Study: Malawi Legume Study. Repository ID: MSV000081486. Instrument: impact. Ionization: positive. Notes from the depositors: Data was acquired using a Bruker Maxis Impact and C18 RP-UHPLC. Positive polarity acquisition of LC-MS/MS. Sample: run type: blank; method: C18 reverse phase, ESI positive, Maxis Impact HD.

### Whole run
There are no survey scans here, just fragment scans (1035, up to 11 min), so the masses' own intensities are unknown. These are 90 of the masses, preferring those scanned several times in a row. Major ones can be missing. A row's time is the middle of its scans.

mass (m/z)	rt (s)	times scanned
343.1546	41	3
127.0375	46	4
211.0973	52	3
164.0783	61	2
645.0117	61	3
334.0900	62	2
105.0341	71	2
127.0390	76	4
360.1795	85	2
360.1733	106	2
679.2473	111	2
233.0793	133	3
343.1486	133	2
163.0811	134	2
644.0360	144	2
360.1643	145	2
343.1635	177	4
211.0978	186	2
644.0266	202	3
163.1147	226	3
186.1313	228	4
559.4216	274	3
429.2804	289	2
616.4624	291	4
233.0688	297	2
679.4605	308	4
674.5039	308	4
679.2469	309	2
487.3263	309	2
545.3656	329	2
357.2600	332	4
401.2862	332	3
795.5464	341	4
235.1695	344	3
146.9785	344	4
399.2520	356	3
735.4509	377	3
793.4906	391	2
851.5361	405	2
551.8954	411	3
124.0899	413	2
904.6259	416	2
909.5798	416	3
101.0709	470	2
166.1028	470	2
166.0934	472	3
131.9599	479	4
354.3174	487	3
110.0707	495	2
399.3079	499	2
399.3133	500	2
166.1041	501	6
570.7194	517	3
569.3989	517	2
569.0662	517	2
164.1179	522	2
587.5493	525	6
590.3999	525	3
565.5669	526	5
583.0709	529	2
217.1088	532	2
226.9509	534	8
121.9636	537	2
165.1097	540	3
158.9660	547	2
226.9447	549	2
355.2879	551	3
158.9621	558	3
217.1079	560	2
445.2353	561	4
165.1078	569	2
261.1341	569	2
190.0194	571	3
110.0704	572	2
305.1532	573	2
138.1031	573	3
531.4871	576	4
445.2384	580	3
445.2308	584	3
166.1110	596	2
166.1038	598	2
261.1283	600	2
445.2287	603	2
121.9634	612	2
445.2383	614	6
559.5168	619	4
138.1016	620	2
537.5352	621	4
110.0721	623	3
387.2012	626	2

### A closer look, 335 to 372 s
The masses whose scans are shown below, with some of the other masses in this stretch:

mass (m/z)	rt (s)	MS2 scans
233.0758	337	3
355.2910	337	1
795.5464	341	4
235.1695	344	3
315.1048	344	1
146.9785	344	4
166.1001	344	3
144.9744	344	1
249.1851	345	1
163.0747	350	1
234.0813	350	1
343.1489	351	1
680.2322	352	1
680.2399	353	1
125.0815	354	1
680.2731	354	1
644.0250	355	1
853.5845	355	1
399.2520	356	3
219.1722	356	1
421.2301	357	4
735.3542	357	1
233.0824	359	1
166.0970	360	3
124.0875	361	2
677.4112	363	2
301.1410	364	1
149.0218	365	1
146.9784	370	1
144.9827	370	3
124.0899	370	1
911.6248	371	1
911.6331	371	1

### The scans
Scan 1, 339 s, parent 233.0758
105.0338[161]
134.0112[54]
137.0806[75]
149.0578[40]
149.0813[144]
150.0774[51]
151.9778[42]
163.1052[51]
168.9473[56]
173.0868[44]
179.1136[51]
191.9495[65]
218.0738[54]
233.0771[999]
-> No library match. Tentative formulas, best first: C8H13N2O6+, score 0.11.

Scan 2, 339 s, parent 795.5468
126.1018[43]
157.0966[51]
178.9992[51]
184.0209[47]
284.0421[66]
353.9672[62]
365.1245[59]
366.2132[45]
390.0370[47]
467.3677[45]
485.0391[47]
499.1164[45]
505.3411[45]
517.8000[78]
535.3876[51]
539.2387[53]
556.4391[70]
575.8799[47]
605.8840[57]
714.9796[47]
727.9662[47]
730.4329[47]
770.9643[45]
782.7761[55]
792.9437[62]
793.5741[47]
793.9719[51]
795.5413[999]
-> Best ion formula, uncertain: C39H80NaO14+. This ion alone may not settle the call.

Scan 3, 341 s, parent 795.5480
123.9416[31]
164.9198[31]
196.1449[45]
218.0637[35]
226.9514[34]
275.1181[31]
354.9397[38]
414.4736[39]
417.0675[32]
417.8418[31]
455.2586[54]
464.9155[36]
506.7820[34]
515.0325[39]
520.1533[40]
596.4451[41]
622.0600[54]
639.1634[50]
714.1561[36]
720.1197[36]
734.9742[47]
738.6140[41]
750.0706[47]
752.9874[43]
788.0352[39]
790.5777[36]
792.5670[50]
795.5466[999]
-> Best ion formula, uncertain: C39H80NaO14+. This ion alone may not settle the call.

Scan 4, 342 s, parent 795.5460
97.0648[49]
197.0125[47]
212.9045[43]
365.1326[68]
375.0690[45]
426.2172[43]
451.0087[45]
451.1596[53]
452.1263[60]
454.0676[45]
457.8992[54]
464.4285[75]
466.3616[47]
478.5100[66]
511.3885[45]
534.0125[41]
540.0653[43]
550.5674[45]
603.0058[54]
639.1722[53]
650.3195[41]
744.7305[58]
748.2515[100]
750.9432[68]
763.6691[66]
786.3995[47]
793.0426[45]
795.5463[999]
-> Ion formula C39H80NaO14+; adduct and structure open. This ion alone may not settle the call.

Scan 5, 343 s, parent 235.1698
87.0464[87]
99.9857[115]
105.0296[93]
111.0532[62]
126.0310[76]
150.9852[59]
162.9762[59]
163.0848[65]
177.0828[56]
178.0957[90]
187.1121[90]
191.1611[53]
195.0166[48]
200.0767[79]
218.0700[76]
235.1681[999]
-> Best ion formula, uncertain: C15H23O2+. A better scan would help confirm this.

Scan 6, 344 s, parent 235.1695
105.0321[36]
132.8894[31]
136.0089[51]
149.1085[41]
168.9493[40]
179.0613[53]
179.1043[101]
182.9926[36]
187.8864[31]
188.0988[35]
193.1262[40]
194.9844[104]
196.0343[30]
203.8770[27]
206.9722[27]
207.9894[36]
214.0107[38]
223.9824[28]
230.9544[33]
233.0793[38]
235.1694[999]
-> Ion formula C15H23O2+; adduct and structure open. A better scan would help confirm this.

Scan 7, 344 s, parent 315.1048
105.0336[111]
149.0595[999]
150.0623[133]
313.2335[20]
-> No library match. No confident formula.

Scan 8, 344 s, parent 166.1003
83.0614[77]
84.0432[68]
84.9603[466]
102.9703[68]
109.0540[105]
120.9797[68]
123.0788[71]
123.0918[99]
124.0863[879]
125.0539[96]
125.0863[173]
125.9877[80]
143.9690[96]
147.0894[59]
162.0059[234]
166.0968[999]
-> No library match. No confident formula. Fragments with one fitting formula: 83.0614 C4H7N2+.

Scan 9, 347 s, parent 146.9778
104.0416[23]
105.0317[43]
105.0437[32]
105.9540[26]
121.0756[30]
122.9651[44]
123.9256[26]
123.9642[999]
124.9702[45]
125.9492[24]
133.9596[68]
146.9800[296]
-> Reads as inorganic or metal-containing ion. (p = 0.80)

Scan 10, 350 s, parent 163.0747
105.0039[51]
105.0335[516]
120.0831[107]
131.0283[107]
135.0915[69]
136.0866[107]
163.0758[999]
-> C10H11O2+; most likely C10H10O2 as [M+H]+. No structure assigned. (p = 0.78).
Candidates for C10H10O2 [M+H]+, with the chance of each:
Benzoylacetone, CC(=O)CC(=O)c1ccccc1: 0.25
Allyl benzoate, C=CCOC(=O)c1ccccc1: 0.07
[6-(2-methoxyethenyl)cyclohexa-2,4-dien-1-ylidene]methanone, COC=CC1C=CC=CC1=C=O: 0.03
not listed: 0.65
Assigned peaks:
105.0335 = C7H5O+ (C3H6O lost)
163.0758 = C10H11O2+ (precursor)

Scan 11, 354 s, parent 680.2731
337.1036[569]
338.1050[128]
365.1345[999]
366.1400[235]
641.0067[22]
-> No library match. Tentative formulas, best first: C36H42NO12+, score 0.20.

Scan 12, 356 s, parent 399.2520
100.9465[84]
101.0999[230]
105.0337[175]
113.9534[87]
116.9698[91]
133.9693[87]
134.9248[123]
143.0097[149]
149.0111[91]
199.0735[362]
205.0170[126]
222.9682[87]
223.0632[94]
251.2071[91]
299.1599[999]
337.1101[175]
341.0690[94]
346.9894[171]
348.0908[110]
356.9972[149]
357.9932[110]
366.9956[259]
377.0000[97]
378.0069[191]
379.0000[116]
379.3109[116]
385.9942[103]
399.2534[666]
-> Tentatively Tri(butoxyethyl)phosphate, CCCCOCCOP(=O)(OCCOCCCC)OCCOCCCC or a related isomer (C18H39O7P, [M+H]+).

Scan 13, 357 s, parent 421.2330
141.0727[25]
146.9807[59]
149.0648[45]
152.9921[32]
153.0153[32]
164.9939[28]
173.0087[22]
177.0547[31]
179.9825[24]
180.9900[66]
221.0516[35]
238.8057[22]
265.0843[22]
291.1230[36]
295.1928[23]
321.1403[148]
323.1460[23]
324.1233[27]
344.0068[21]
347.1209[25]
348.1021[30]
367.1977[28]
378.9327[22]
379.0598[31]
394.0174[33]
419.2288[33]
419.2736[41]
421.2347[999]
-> Best ion formula, uncertain: C18H39NaO7P+.

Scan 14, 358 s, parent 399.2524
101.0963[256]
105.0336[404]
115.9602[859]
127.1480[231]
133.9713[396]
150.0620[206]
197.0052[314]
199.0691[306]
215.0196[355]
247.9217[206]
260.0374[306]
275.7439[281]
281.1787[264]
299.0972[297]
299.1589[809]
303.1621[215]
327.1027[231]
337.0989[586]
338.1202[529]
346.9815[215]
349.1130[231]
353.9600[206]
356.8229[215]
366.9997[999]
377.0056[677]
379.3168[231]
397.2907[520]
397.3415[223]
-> Ion formula C18H40O7P+; adduct and structure open. A better scan would help confirm this. Much of the strong signal is not assigned to this ion.

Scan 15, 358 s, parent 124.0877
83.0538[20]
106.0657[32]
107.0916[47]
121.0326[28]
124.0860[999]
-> Best ion formula, uncertain: C6H10N3+. A better scan would help confirm this.

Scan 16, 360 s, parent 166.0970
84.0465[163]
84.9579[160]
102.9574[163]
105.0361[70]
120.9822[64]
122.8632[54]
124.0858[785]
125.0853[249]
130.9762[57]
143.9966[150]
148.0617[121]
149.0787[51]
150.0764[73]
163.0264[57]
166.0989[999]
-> Ion formula C8H12N3O+; adduct and structure open. A better scan would help confirm this.

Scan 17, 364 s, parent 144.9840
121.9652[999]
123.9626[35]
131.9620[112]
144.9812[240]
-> Best ion formula, uncertain: C5H2N2NaS+. A better scan would help confirm this. Much of the strong signal is not assigned to this ion.

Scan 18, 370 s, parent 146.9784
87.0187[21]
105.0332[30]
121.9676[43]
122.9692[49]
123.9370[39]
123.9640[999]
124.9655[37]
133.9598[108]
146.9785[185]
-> Reads as inorganic or metal-containing ion. (p = 0.80)

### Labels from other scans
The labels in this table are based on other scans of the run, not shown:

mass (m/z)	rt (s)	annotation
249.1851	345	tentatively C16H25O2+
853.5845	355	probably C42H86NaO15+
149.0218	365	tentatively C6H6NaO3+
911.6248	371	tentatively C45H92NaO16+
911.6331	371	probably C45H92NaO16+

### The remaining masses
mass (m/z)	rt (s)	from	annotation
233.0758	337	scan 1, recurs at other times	not assigned (perhaps background, or a peak's tail)
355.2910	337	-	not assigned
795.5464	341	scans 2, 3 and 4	tentatively C39H80NaO14+
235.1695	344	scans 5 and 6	tentatively C15H23O2+
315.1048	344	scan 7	not assigned
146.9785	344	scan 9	probably an inorganic or metal-containing ion
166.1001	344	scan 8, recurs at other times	not assigned (perhaps background, or a peak's tail)
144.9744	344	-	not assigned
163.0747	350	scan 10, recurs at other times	probably C10H10O2 [M+H]+ (perhaps background, or a peak's tail)
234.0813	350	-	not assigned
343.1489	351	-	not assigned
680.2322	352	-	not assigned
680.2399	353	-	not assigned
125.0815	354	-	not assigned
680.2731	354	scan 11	not assigned
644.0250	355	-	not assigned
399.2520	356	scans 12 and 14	tentatively Tri(butoxyethyl)phosphate or an isomer, C18H39O7P [M+H]+, usually a lab contaminant
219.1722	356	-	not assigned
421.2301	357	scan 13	tentatively C18H39NaO7P+
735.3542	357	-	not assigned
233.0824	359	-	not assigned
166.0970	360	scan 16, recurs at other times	probably C8H12N3O+ (perhaps background, or a peak's tail)
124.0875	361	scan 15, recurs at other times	tentatively C6H10N3+ (perhaps background, or a peak's tail)
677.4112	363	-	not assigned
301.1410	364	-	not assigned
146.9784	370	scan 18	probably an inorganic or metal-containing ion
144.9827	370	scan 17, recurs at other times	tentatively C5H2N2NaS+ (the spectrum may be mixed) (perhaps background, or a peak's tail)
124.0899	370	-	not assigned